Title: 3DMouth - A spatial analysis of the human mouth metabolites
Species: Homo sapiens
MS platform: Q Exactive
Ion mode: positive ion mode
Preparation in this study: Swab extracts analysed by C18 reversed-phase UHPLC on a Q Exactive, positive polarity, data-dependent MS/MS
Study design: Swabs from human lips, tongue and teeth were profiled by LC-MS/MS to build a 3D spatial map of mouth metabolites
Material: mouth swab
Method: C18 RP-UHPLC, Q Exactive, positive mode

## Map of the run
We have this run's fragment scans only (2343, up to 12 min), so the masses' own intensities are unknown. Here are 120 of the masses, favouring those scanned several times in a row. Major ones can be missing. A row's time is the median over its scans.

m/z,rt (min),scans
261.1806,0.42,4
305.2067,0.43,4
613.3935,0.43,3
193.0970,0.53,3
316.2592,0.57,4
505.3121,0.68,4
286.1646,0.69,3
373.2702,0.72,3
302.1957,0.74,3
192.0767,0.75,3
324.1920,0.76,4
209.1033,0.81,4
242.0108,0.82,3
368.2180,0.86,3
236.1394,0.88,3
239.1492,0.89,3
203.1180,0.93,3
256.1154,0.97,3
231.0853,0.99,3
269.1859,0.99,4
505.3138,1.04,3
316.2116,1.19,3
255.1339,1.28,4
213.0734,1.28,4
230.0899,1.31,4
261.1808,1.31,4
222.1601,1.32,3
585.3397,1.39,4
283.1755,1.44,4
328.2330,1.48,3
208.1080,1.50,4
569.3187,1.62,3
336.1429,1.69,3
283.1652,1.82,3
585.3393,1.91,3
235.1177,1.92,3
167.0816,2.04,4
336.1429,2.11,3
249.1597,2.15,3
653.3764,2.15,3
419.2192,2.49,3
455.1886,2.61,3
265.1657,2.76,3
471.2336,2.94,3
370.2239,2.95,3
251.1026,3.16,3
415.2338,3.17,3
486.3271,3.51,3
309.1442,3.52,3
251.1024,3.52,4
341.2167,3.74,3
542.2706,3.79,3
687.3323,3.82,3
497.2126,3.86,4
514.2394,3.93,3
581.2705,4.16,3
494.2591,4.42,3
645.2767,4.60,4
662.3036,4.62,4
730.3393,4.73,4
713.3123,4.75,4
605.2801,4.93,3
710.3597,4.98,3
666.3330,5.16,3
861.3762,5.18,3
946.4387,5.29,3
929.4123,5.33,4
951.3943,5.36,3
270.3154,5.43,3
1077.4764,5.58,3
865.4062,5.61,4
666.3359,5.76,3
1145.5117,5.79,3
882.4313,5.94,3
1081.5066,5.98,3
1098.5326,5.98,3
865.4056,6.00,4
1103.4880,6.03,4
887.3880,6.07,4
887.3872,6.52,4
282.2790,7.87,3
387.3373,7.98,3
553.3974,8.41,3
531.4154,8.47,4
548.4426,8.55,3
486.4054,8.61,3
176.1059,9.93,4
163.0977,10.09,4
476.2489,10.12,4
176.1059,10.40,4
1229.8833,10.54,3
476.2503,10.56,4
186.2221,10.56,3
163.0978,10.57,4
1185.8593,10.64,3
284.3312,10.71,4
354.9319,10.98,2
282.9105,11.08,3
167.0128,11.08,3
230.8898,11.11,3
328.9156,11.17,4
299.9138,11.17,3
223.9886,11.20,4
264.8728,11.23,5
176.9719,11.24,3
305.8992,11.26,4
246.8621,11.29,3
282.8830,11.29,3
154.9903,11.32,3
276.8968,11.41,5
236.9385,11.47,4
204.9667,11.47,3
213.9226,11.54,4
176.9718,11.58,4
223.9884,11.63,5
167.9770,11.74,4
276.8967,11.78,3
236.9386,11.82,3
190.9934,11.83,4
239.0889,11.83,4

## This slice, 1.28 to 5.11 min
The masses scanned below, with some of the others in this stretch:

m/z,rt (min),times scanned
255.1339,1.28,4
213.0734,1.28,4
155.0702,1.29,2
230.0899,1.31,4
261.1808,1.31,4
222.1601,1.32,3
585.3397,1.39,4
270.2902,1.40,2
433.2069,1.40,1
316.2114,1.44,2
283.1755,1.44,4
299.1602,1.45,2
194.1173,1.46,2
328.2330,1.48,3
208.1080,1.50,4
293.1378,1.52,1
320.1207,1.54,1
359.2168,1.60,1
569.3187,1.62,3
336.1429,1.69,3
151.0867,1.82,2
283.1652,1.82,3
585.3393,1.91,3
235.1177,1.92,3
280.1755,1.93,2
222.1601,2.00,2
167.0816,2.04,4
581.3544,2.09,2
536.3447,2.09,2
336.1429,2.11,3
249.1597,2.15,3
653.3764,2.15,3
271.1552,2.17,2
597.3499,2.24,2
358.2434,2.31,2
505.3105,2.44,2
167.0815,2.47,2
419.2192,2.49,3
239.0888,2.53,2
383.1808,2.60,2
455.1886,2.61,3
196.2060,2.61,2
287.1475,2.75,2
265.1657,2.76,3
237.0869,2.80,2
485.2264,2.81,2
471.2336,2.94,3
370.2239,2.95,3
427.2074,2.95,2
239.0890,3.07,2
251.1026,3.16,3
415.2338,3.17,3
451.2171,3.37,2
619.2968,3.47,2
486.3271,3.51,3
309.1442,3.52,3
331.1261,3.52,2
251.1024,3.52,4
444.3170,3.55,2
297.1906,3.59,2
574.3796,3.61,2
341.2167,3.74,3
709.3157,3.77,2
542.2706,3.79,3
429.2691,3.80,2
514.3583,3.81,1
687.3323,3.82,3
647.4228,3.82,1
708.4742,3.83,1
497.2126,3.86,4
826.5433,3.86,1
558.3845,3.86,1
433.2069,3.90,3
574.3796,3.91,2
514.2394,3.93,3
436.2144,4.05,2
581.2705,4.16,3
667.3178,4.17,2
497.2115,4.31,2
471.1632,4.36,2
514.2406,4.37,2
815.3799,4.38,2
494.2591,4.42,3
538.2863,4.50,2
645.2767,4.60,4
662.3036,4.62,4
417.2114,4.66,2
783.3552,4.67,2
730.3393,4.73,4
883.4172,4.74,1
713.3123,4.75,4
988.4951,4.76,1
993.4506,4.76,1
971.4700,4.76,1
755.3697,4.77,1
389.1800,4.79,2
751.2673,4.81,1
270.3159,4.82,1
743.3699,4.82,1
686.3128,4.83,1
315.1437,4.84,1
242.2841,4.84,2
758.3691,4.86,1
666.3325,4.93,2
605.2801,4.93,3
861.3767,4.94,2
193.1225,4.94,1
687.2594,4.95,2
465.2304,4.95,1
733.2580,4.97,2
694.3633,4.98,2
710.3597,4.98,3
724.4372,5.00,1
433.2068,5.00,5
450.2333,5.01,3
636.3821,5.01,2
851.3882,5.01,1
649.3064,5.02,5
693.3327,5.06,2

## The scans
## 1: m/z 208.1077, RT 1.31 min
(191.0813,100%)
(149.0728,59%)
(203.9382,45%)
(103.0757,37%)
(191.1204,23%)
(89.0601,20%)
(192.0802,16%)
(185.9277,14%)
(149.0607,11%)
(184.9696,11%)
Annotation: Tentative composition C10H14N3O2+. Confidence 0.89.
Assigned peaks: 191.0813 = C10H11N2O2+ | 149.0728 = C8H9N2O+ | 149.0607 = C9H9O2+ | 103.0757 = C5H11O2+

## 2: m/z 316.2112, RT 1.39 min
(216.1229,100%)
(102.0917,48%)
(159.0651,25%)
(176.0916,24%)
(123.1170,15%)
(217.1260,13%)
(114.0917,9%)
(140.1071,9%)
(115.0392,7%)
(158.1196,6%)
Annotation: [M+H]+ of C16H29NO5; best candidate, uncertain: COC(=O)CCC(=O)OCCN1C(C)(C)CC(O)CC1(C)C. Confidence 0.63.
Structure candidates for C16H29NO5 [M+H]+, most likely first: COC(=O)CCC(=O)OCCN1C(C)(C)CC(O)CC1(C)C, p=63% | C=C(CC(=O)OC)OOCCN1C(C)(C)CC(O)CC1(C)C, p=6% | COC(=O)CCC(=O)OCCN1C(C)(C)CCC(O)C1(C)C, p=3% | something else, p=28%
Assigned peaks: 216.1229 = C10H18NO4+ | 176.0916 = C7H14NO4+ | 159.0651 = C7H11O4+ | 158.1196 = C8H16NO2+ | 140.1071 = C8H14NO+ | 123.1170 = C9H15+ | 115.0392 = C5H7O3+ | 114.0917 = C6H12NO+ | 102.0917 = C5H12NO+

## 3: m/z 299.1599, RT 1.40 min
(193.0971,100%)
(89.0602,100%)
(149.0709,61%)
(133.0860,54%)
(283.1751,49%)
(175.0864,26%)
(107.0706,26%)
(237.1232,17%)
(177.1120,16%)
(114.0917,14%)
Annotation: Tentative composition C14H23N2O5+. This scan alone may not settle the call. Confidence 0.75.
Assigned peaks: 237.1232 = C12H17N2O3+ | 193.0971 = C10H13N2O2+ | 177.1120 = C8H17O4+ | 149.0709 = C8H9N2O+ | 133.0860 = C6H13O3+ | 114.0917 = C6H12NO+ | 107.0706 = C4H11O3+ | 89.0602 = C4H9O2+

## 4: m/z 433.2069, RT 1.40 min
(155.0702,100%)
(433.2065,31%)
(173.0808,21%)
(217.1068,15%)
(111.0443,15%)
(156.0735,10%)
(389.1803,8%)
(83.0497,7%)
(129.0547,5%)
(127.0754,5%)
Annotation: [M+H]+ of C20H32O10; best candidate, uncertain: 1,4,7,14,17,20-hexaoxacyclohexacosane-8,13,21,26-tetrone, O=C1CCCCC(=O)OCCOCCOC(=O)CCCCC(=O)OCCOCCO1. Confidence 0.67. Likely class: Carboxylic acids and derivatives.
Structure candidates for C20H32O10 [M+H]+, most likely first: 1,4,7,14,17,20-hexaoxacyclohexacosane-8,13,21,26-tetrone, O=C1CCCCC(=O)OCCOCCOC(=O)CCCCC(=O)OCCOCCO1, p=67% | something else, p=33%
Assigned peaks: 433.2065 = precursor | 389.1803 = C18H29O9+ | 217.1068 = C10H17O5+ | 173.0808 = C8H13O4+ | 129.0547 = C6H9O3+ | 127.0754 = C7H11O2+ | 111.0443 = C6H7O2+ | 83.0497 = C5H7O+

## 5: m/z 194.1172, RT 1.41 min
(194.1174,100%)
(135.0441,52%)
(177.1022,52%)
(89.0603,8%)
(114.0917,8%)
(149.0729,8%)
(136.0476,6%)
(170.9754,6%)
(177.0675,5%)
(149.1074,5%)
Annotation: Ion formula C11H16NO2+; adduct and structure open.

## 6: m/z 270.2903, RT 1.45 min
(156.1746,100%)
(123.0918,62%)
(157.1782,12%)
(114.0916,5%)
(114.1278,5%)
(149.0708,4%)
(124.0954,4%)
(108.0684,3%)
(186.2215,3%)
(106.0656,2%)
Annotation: Tentative composition C16H36N3+. Confidence 0.61.
Assigned peaks: 156.1746 = C10H22N+ | 114.1278 = C7H16N+

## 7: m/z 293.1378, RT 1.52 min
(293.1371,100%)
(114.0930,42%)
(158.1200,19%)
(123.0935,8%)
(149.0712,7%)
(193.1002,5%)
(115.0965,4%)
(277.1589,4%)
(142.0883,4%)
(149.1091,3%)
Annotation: C15H18N4NaO+; most likely C15H18N4O as [M+Na]+. No structure assigned. This ion alone may not settle the call. Confidence 0.72.
Assigned peaks: 293.1371 = precursor | 149.1091 = C9H13N2+ | 149.0712 = C8H9N2O+ | 123.0935 = C7H11N2+ | 114.0930 = C6H12NO+

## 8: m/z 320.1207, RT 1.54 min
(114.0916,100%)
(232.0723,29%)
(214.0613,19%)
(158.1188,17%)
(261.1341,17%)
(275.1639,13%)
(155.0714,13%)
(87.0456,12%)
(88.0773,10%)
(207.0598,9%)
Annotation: Small ions: 88.0773 C4H10NO+, 87.0456 C4H7O2+. No confident formula. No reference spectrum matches.

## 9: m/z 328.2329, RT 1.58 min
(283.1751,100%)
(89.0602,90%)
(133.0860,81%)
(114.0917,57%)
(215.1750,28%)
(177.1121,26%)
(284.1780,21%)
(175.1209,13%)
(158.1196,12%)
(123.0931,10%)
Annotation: Tentative composition C14H34NO7+. Confidence 0.90. Likely class: Organooxygen compounds.
Assigned peaks: 283.1751 = C12H27O7+ | 177.1121 = C8H17O4+ | 158.1196 = C8H16NO2+ | 133.0860 = C6H13O3+ | 89.0602 = C4H9O2+

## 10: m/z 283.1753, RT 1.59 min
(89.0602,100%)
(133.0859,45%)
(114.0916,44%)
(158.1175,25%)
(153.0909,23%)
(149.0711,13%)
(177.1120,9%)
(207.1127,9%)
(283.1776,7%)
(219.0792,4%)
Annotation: [M+H]+ of C12H26O7; best candidate, uncertain: Hexaethylene glycol, OCCOCCOCCOCCOCCOCCO. Confidence 0.65. Likely class: Organooxygen compounds.
Structure candidates for C12H26O7 [M+H]+, most likely first: Hexaethylene glycol, OCCOCCOCCOCCOCCOCCO, p=65% | something else, p=35%
Assigned peaks: 283.1776 = precursor | 177.1120 = C8H17O4+ | 153.0909 = C9H13O2+ | 133.0859 = C6H13O3+ | 89.0602 = C4H9O2+

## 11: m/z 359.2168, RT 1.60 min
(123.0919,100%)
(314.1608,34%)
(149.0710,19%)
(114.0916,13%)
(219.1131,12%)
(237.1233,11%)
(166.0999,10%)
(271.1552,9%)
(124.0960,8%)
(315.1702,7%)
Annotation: Mass differences fit C2H7N to 314.1608. Tentative formulas, best first: C17H31N2O6+ 0.59. If right, neutral C17H30N2O6, [M+H]+. Under C17H31N2O6+: peaks explained: 314.1608 C15H24NO6+, 271.1552 C14H23O5+, 149.0710 C8H9N2O+, 123.0919 C7H11N2+, 114.0916 C6H12NO+. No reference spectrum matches.

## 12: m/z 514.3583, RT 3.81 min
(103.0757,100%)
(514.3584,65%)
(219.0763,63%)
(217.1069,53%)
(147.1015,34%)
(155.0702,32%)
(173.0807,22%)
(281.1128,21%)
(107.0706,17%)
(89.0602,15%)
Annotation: Tentative composition C24H52NO10+. This ion alone may not settle the call. Confidence 0.66.
Assigned peaks: 514.3584 = precursor | 217.1069 = C10H17O5+ | 173.0807 = C8H13O4+ | 147.1015 = C7H15O3+ | 107.0706 = C4H11O3+ | 103.0757 = C5H11O2+ | 89.0602 = C4H9O2+

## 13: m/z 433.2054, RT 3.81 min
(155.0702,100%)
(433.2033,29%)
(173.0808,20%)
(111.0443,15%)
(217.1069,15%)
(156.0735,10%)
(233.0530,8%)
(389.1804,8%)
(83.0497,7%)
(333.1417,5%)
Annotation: [M+H]+ of C20H32O10; best candidate, uncertain: 1,4,7,14,17,20-hexaoxacyclohexacosane-8,13,21,26-tetrone, O=C1CCCCC(=O)OCCOCCOC(=O)CCCCC(=O)OCCOCCO1. Confidence 0.67. Likely class: Carboxylic acids and derivatives.
Structure candidates for C20H32O10 [M+H]+, most likely first: 1,4,7,14,17,20-hexaoxacyclohexacosane-8,13,21,26-tetrone, O=C1CCCCC(=O)OCCOCCOC(=O)CCCCC(=O)OCCOCCO1, p=67% | something else, p=33%
Assigned peaks: 433.2033 = precursor | 389.1804 = C18H29O9+ | 217.1069 = C10H17O5+ | 173.0808 = C8H13O4+ | 111.0443 = C6H7O2+ | 83.0497 = C5H7O+

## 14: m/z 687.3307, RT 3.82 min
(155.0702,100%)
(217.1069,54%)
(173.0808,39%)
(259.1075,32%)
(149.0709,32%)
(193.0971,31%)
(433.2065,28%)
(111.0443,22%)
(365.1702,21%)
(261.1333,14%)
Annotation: Tentative composition C32H51N2O14+. Confidence 0.85.
Assigned peaks: 261.1333 = C12H21O6+ | 259.1075 = C14H15N2O3+ | 217.1069 = C10H17O5+ | 193.0971 = C10H13N2O2+ | 173.0808 = C8H13O4+ | 149.0709 = C8H9N2O+ | 111.0443 = C6H7O2+

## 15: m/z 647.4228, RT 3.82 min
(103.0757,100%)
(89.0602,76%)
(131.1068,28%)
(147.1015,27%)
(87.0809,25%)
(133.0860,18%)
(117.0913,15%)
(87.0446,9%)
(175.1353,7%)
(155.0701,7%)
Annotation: Tentative composition C30H63O14+. Confidence 0.55.
Structure candidates for C30H62O14 [M+H]+, most likely first: CCCOCCOCCOCCOCCOCCOCCOCCOCCOCCOCCOCCOCCOCCOC, p=8% | COCCOCCOCCOCCOCCOCCOCCOCCOCCOCCOCCOCCOCCOC(C)C (in silico), p=4% | something else, p=88%
Assigned peaks: 175.1353 = C9H19O3+ | 147.1015 = C7H15O3+ | 133.0860 = C6H13O3+ | 131.1068 = C7H15O2+ | 117.0913 = C6H13O2+ | 103.0757 = C5H11O2+ | 89.0602 = C4H9O2+ | 87.0809 = C5H11O+ | 87.0446 = C4H7O2+

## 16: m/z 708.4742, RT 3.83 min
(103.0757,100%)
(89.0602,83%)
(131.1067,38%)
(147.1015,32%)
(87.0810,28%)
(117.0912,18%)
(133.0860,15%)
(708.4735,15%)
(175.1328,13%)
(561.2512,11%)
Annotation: C32H70NO15+; most likely C32H66O15 as [M+NH4]+. No structure assigned. Confidence 0.73. Likely class: Organooxygen compounds.
Assigned peaks: 708.4735 = precursor | 175.1328 = C9H19O3+ | 147.1015 = C7H15O3+ | 133.0860 = C6H13O3+ | 131.1067 = C7H15O2+ | 117.0912 = C6H13O2+ | 103.0757 = C5H11O2+ | 89.0602 = C4H9O2+ | 87.0810 = C5H11O+

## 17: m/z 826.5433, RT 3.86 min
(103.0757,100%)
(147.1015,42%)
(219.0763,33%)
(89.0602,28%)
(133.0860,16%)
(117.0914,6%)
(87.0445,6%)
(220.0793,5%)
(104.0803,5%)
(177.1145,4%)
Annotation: Tentative composition C41H81NO13P+. The call may need more than this one scan. Confidence 0.55.
Assigned peaks: 219.0763 = C9H16O4P+ | 147.1015 = C7H15O3+ | 133.0860 = C6H13O3+ | 117.0914 = C6H13O2+ | 103.0757 = C5H11O2+ | 89.0602 = C4H9O2+ | 87.0445 = C4H7O2+

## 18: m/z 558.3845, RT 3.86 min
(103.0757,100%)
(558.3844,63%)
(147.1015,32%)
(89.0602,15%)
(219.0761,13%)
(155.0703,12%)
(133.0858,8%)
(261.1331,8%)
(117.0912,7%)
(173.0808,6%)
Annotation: C26H56NO11+; most likely C26H52O11 as [M+NH4]+. No structure assigned. Confidence 0.84.
Structure candidates, most likely first: COCCOCCOCCOCCOCCOCCOCCOCCOCCCCC(=O)OC(C)(C)C as [M+NH4]+ (in silico), p=8% | CCCNCCOCCOCCOCCOCCOCCOCCOCCOCCOCCOCCOC as [M+H]+, p=7% | COCCOCCOCCOCCOCCOCCOCCOCCOC(C)C(=O)OC(C)CC(C)C as [M+NH4]+, p=3% | something else, p=82%
Assigned peaks: 558.3844 = precursor | 261.1331 = C12H21O6+ | 173.0808 = C8H13O4+ | 147.1015 = C7H15O3+ | 133.0858 = C6H13O3+ | 117.0912 = C6H13O2+ | 103.0757 = C5H11O2+ | 89.0602 = C4H9O2+

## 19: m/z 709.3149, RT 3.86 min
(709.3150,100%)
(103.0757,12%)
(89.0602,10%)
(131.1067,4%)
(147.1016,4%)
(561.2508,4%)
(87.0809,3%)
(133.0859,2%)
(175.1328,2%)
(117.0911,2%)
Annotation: Tentative composition C32H50N2NaO14+. This ion alone may not settle the call. Confidence 0.81.
Assigned peaks: 709.3150 = precursor | 175.1328 = C9H19O3+ | 147.1016 = C7H15O3+ | 133.0859 = C6H13O3+ | 131.1067 = C7H15O2+ | 117.0911 = C6H13O2+ | 103.0757 = C5H11O2+ | 89.0602 = C4H9O2+ | 87.0809 = C5H11O+

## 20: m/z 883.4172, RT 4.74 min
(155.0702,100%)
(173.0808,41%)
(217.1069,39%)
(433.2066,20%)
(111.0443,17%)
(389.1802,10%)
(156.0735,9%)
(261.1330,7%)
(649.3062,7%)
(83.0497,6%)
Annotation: Tentative composition C40H67O21+. Confidence 0.54.
Assigned peaks: 649.3062 = C30H49O15+ | 261.1330 = C12H21O6+ | 217.1069 = C10H17O5+ | 173.0808 = C8H13O4+ | 111.0443 = C6H7O2+ | 83.0497 = C5H7O+

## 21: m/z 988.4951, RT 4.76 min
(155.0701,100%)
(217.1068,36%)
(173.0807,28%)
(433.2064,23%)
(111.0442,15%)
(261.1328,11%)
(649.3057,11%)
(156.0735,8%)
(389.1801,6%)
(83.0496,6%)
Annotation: C44H78NO23+; most likely C44H74O23 as [M+NH4]+. No structure assigned. Confidence 0.78.
Assigned peaks: 649.3057 = C30H49O15+ | 261.1328 = C12H21O6+ | 217.1068 = C10H17O5+ | 173.0807 = C8H13O4+ | 111.0442 = C6H7O2+ | 83.0496 = C5H7O+

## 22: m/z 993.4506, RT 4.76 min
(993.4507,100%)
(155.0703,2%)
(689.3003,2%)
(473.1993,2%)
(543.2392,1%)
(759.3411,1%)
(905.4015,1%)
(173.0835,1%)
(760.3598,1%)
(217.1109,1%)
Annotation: Comes out with scan 21, and the two masses fit one molecule, C44H74O23, as [M+NH4]+ there and [M+Na]+ here. The ion is then C44H74NaO23+.
Assigned peaks: 993.4507 = precursor | 173.0835 = C8H13O4+

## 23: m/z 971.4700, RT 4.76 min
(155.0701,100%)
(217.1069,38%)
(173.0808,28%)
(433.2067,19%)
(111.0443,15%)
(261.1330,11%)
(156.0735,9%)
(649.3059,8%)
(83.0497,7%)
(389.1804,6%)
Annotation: Elutes with scan 21, and the two masses fit one molecule, C44H74O23, as [M+NH4]+ there and [M+H]+ here. That would make the ion C44H75O23+.
Assigned peaks: 649.3059 = C30H49O15+ | 261.1330 = C12H21O6+ | 217.1069 = C10H17O5+ | 173.0808 = C8H13O4+ | 111.0443 = C6H7O2+ | 83.0497 = C5H7O+

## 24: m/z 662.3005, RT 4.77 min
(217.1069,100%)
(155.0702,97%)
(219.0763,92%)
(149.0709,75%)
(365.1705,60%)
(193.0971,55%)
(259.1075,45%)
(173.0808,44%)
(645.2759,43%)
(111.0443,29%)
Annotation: Tentative composition C31H44N5O11+. Confidence 0.63.
Assigned peaks: 645.2759 = C31H41N4O11+ | 219.0763 = C11H11N2O3+ | 193.0971 = C10H13N2O2+ | 149.0709 = C8H9N2O+ | 111.0443 = C6H7O2+

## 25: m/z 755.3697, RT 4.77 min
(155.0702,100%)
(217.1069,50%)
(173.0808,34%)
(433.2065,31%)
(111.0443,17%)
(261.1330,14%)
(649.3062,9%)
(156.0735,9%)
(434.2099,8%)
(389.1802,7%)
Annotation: C34H59O18+; most likely C34H58O18 as [M+H]+. No structure assigned. Confidence 0.72.
Assigned peaks: 649.3062 = C30H49O15+ | 433.2065 = C20H33O10+ | 261.1330 = C12H21O6+ | 217.1069 = C10H17O5+ | 173.0808 = C8H13O4+ | 111.0443 = C6H7O2+

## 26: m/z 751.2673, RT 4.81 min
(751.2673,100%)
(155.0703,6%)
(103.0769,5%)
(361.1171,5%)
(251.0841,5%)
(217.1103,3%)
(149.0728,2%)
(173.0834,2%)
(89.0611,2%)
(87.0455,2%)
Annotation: Small ions: 89.0611 C4H9O2+, 87.0455 C4H7O2+. No confident formula. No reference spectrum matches.

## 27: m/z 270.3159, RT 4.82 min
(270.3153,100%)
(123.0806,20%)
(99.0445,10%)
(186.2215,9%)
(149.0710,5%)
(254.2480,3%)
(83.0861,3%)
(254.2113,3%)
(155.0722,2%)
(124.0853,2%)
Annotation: Tentative composition C18H40N+.

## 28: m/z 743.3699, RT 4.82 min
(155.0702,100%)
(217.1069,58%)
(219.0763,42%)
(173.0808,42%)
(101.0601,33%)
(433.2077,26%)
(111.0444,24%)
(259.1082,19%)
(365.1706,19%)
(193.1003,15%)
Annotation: No confident formula. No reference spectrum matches.

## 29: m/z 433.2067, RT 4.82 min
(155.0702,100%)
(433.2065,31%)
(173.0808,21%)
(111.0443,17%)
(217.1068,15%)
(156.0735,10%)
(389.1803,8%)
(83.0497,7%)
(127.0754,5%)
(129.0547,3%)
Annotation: [M+H]+ of C20H32O10; best candidate, uncertain: 1,4,7,14,17,20-hexaoxacyclohexacosane-8,13,21,26-tetrone, O=C1CCCCC(=O)OCCOCCOC(=O)CCCCC(=O)OCCOCCO1. Confidence 0.67. Likely class: Carboxylic acids and derivatives.
Structure candidates for C20H32O10 [M+H]+, most likely first: 1,4,7,14,17,20-hexaoxacyclohexacosane-8,13,21,26-tetrone, O=C1CCCCC(=O)OCCOCCOC(=O)CCCCC(=O)OCCOCCO1, p=67% | something else, p=33%
Assigned peaks: 433.2065 = precursor | 389.1803 = C18H29O9+ | 217.1068 = C10H17O5+ | 173.0808 = C8H13O4+ | 127.0754 = C7H11O2+ | 111.0443 = C6H7O2+ | 83.0497 = C5H7O+

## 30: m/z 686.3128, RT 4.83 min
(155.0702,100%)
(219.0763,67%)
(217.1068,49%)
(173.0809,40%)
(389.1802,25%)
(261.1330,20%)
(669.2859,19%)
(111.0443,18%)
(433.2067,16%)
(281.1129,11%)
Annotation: Mass differences fit NH3 to 669.2859. No confident formula. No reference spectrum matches.

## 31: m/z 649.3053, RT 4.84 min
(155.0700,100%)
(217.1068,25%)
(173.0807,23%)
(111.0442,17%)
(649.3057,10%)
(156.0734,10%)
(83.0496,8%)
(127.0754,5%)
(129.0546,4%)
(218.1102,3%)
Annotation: Tentative composition C30H49O15+. Confidence 0.66.
Structure candidates for C30H48O15 [M+H]+, most likely first: O=C1CCCCC(=O)OCCOCCOC(=O)CCCCC(=O)OCCOCCOC(=O)CCCCC(=O)OCCOCCO1 (in silico), p=22% | something else, p=78%
Assigned peaks: 649.3057 = precursor | 217.1068 = C10H17O5+ | 173.0807 = C8H13O4+ | 129.0546 = C6H9O3+ | 127.0754 = C7H11O2+ | 111.0442 = C6H7O2+ | 83.0496 = C5H7O+

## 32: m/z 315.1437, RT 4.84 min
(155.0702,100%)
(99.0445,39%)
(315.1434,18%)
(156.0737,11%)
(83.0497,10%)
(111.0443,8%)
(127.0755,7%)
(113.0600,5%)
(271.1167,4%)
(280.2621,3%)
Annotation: Tentative formulas, best first: C15H23O7+ 0.38. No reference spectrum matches.

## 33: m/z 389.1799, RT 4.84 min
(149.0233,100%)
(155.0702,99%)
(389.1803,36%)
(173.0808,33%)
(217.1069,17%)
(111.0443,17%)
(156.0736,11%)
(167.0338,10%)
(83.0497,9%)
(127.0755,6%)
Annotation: [M+H]+ of C18H28O9; best candidate, uncertain: 1,4,7,14,17-pentaoxacyclotricosane-8,13,18,23-tetrone, O=C1CCCCC(=O)OCCOC(=O)CCCCC(=O)OCCOCCO1. Confidence 0.65.
Structure candidates for C18H28O9 [M+H]+, most likely first: 1,4,7,14,17-pentaoxacyclotricosane-8,13,18,23-tetrone, O=C1CCCCC(=O)OCCOC(=O)CCCCC(=O)OCCOCCO1, p=65% | something else, p=35%
Assigned peaks: 389.1803 = precursor | 217.1069 = C10H17O5+ | 173.0808 = C8H13O4+ | 167.0338 = C8H7O4+ | 149.0233 = C8H5O3+ | 127.0755 = C7H11O2+ | 111.0443 = C6H7O2+ | 83.0497 = C5H7O+

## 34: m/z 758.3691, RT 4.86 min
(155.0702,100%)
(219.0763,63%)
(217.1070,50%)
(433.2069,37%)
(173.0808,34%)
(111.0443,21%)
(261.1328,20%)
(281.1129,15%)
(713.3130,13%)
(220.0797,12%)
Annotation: Mass differences fit C2H7N to 713.3130. No confident formula. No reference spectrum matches.

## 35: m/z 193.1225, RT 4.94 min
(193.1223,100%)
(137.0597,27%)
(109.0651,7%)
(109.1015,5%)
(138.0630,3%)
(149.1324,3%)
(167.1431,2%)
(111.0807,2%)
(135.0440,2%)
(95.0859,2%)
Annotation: C12H17O2+; most likely C12H16O2 as [M+H]+. No structure assigned. Confidence 0.75.
Assigned peaks: 193.1223 = precursor | 149.1324 = C11H17+ | 137.0597 = C8H9O2+ | 135.0440 = C8H7O2+ | 111.0807 = C7H11O+ | 109.1015 = C8H13+ | 109.0651 = C7H9O+ | 95.0859 = C7H11+

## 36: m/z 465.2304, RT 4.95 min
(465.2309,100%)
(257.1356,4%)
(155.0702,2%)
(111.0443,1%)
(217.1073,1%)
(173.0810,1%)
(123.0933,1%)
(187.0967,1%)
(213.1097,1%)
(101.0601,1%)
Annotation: C21H37O11+; most likely C21H36O11 as [M+H]+. No structure assigned. Confidence 0.78. Likely class: Carboxylic acids and derivatives. This scan alone may not settle the call.
Assigned peaks: 465.2309 = precursor | 217.1073 = C10H17O5+ | 187.0967 = C9H15O4+ | 173.0810 = C8H13O4+ | 111.0443 = C6H7O2+ | 101.0601 = C5H9O2+

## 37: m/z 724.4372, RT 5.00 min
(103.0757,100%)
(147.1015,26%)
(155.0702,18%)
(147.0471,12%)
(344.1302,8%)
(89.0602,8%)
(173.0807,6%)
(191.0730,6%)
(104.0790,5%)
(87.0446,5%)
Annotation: Small ions: 89.0602 C4H9O2+, 87.0446 C4H7O2+. No confident formula. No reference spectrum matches.

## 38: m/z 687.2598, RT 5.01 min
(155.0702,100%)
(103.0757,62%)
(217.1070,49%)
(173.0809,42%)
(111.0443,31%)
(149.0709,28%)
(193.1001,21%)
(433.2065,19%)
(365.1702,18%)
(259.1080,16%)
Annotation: C30H48KO15+; most likely C30H48O15 as [M+K]+. No structure assigned. This ion alone may not settle the call. Confidence 0.75.
Assigned peaks: 433.2065 = C20H33O10+ | 259.1080 = C14H20KO2+ | 217.1070 = C10H17O5+ | 173.0809 = C8H13O4+ | 111.0443 = C6H7O2+ | 103.0757 = C5H11O2+

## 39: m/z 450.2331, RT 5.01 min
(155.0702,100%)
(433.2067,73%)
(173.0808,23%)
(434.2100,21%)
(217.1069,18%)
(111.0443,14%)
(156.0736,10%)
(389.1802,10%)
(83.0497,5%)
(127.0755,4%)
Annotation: [M+NH4]+ of C20H32O10, probably 1,4,7,14,17,20-hexaoxacyclohexacosane-8,13,21,26-tetrone, O=C1CCCCC(=O)OCCOCCOC(=O)CCCCC(=O)OCCOCCO1. Confidence 0.74. Likely class: Carboxylic acids and derivatives.
Structure candidates for C20H32O10 [M+NH4]+, most likely first: 1,4,7,14,17,20-hexaoxacyclohexacosane-8,13,21,26-tetrone, O=C1CCCCC(=O)OCCOCCOC(=O)CCCCC(=O)OCCOCCO1, p=74% | something else, p=26%
Assigned peaks: 433.2067 = C20H33O10+ | 389.1802 = C18H29O9+ | 217.1069 = C10H17O5+ | 173.0808 = C8H13O4+ | 111.0443 = C6H7O2+ | 83.0497 = C5H7O+

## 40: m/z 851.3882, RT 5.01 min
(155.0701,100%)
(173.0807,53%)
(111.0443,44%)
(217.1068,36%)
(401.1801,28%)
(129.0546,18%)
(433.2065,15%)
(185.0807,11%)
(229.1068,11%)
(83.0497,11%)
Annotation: Tentative composition C39H63O20+. Confidence 0.69.
Assigned peaks: 229.1068 = C11H17O5+ | 217.1068 = C10H17O5+ | 185.0807 = C9H13O4+ | 173.0807 = C8H13O4+ | 129.0546 = C6H9O3+ | 111.0443 = C6H7O2+ | 83.0497 = C5H7O+

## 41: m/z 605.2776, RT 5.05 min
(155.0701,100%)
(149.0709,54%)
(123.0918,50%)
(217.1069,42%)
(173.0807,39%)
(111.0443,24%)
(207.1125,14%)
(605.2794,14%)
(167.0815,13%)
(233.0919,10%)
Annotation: Tentative composition C28H45O14+. This scan alone may not settle the call. Confidence 0.70.
Assigned peaks: 605.2794 = precursor | 217.1069 = C10H17O5+ | 173.0807 = C8H13O4+ | 111.0443 = C6H7O2+

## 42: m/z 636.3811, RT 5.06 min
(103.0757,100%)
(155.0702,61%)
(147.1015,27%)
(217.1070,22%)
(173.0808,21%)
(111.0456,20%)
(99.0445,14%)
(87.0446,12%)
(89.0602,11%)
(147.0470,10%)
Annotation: Small ions: 89.0602 C4H9O2+, 87.0446 C4H7O2+. No confident formula. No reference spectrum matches.

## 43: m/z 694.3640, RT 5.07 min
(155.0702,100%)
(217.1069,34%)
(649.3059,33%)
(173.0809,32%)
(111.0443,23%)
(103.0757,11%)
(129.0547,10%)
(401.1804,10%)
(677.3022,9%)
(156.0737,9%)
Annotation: Mass differences fit C2H7N to 649.3059. Tentative formulas, best first: C32H56NO15+ 0.28. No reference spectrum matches.

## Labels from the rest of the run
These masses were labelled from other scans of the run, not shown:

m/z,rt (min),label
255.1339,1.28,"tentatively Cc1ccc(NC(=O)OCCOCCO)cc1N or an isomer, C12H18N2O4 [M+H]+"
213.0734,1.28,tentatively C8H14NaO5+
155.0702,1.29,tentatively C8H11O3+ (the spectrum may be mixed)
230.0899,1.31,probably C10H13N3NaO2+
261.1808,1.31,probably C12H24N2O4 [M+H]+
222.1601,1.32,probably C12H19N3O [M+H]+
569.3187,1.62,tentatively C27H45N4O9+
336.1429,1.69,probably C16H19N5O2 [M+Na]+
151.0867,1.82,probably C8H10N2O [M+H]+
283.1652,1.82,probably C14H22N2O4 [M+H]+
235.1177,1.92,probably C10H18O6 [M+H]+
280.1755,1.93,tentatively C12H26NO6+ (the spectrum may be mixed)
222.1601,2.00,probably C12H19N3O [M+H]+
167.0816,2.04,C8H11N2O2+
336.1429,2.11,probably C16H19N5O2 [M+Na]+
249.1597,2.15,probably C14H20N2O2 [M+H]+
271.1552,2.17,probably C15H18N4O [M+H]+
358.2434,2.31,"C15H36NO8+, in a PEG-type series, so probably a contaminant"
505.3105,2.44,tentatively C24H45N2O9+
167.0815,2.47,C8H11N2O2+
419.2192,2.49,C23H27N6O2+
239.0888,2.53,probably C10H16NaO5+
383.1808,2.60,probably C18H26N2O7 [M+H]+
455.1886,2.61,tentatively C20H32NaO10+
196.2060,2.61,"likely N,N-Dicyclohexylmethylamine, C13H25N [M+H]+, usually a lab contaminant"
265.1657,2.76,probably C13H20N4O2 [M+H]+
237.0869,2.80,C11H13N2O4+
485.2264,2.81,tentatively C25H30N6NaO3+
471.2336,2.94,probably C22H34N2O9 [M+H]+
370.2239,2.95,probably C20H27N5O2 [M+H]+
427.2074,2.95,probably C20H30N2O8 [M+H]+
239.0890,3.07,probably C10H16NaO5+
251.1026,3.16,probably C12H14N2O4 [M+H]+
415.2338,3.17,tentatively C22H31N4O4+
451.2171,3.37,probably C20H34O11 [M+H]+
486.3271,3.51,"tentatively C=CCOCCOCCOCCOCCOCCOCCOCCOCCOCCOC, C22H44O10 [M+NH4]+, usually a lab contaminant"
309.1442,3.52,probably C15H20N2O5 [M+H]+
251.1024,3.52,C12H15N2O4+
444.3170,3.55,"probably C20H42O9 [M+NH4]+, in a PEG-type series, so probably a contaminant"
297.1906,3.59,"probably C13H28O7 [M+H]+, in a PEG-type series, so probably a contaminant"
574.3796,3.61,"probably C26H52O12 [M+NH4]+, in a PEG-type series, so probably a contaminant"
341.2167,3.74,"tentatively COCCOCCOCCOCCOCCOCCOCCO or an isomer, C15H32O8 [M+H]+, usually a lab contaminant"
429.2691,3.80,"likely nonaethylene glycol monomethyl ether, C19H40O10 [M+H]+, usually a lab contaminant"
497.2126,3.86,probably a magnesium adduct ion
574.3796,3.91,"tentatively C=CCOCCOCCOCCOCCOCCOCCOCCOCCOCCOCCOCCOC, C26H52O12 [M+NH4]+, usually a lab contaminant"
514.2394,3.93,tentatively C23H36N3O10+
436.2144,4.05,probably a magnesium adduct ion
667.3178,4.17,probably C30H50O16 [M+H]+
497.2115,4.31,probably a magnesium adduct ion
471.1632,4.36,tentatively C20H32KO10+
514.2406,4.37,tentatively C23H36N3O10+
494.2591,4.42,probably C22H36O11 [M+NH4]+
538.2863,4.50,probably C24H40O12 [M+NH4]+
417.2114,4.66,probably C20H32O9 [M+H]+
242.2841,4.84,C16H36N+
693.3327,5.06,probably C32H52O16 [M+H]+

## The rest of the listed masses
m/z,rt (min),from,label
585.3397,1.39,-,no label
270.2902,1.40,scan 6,tentatively C16H36N3+
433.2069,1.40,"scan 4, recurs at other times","tentatively 1,4,7,14,17,20-hexaoxacyclohexacosane-8,13,21,26-tetrone, C20H32O10 [M+H]+, usually a lab contaminant (perhaps background, or a peak's tail)"
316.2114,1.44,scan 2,"tentatively COC(=O)CCC(=O)OCCN1C(C)(C)CC(O)CC1(C)C, C16H29NO5 [M+H]+, usually a lab contaminant"
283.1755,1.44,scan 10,"tentatively Hexaethylene glycol, C12H26O7 [M+H]+, usually a lab contaminant"
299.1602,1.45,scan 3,tentatively C14H23N2O5+
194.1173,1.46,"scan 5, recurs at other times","probably C11H16NO2+ (perhaps background, or a peak's tail)"
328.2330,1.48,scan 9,tentatively C14H34NO7+
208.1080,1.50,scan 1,tentatively C10H14N3O2+
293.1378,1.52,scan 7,probably C15H18N4O [M+Na]+
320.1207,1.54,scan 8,no label
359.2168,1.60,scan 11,no label
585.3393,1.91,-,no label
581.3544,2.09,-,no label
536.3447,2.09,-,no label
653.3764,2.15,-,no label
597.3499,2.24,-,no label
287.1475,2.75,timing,probably [M+Na]+ of the molecule that gives 265.1657 (C13H20N4O2)
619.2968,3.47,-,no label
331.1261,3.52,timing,probably [M+Na]+ of the molecule that gives 309.1442 (C15H20N2O5)
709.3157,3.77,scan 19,tentatively C32H50N2NaO14+
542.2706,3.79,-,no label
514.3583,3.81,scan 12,"tentatively C24H52NO10+, in a PEG-type series, so probably a contaminant"
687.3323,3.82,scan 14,tentatively C32H51N2O14+
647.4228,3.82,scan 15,tentatively C30H63O14+
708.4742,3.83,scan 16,"probably C32H66O15 [M+NH4]+, in a PEG-type series, so probably a contaminant"
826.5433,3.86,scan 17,tentatively C41H81NO13P+
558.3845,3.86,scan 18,"probably C26H52O11 [M+NH4]+, in a PEG-type series, so probably a contaminant"
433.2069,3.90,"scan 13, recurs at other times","tentatively 1,4,7,14,17,20-hexaoxacyclohexacosane-8,13,21,26-tetrone, C20H32O10 [M+H]+, usually a lab contaminant (perhaps background, or a peak's tail)"
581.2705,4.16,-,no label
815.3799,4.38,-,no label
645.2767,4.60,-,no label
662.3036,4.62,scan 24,tentatively C31H44N5O11+
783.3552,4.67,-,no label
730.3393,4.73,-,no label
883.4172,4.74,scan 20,tentatively C40H67O21+
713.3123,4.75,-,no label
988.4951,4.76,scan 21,probably C44H74O23 [M+NH4]+
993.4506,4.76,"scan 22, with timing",probably [M+Na]+ of the molecule that gives 988.4951 (C44H74O23)
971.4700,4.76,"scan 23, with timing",probably [M+H]+ of the molecule that gives 988.4951 (C44H74O23)
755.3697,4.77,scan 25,probably C34H58O18 [M+H]+
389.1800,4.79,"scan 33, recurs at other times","tentatively 1,4,7,14,17-pentaoxacyclotricosane-8,13,18,23-tetrone, C18H28O9 [M+H]+, usually a lab contaminant (perhaps background, or a peak's tail)"
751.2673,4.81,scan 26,no label
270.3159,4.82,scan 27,tentatively C18H40N+
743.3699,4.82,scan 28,no label
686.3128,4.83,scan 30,no label
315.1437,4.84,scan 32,no label
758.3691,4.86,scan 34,no label
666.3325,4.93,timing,probably [M+NH4]+ of the molecule that gives 687.2594 (C30H48O15)
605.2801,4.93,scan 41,tentatively C28H45O14+
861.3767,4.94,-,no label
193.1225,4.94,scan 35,probably C12H16O2 [M+H]+
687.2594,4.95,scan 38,probably C30H48O15 [M+K]+
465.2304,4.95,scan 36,probably C21H36O11 [M+H]+
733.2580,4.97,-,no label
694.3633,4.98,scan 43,no label
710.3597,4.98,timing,probably [M+NH4]+ of the molecule that gives 693.3327 (C32H52O16)
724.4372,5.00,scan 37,no label
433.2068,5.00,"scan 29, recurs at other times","tentatively 1,4,7,14,17,20-hexaoxacyclohexacosane-8,13,21,26-tetrone, C20H32O10 [M+H]+, usually a lab contaminant (perhaps background, or a peak's tail)"
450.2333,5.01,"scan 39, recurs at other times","likely 1,4,7,14,17,20-hexaoxacyclohexacosane-8,13,21,26-tetrone, C20H32O10 [M+NH4]+, usually a lab contaminant (perhaps background, or a peak's tail)"
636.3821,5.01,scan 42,no label
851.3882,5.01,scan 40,tentatively C39H63O20+
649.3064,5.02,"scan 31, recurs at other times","tentatively C30H49O15+ (perhaps background, or a peak's tail)"

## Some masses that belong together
- At 2.76 min, 2 masses probably come from one molecule, C13H20N4O2: 265.1657 [M+H]+ and 287.1475 [M+Na]+.
- At 3.52 min, 2 masses probably come from one molecule, C15H20N2O5: 309.1442 [M+H]+ and 331.1261 [M+Na]+.
- At 4.76 min, 3 masses probably come from one molecule, C44H74O23: 988.4951 [M+NH4]+, 971.4700 [M+H]+ and 993.4506 [M+Na]+.
- At 4.95 min, 2 masses probably come from one molecule, C30H48O15: 687.2594 [M+K]+ and 666.3325 [M+NH4]+.
- At 5.06 min, 2 masses probably come from one molecule, C32H52O16: 693.3327 [M+H]+ and 710.3597 [M+NH4]+.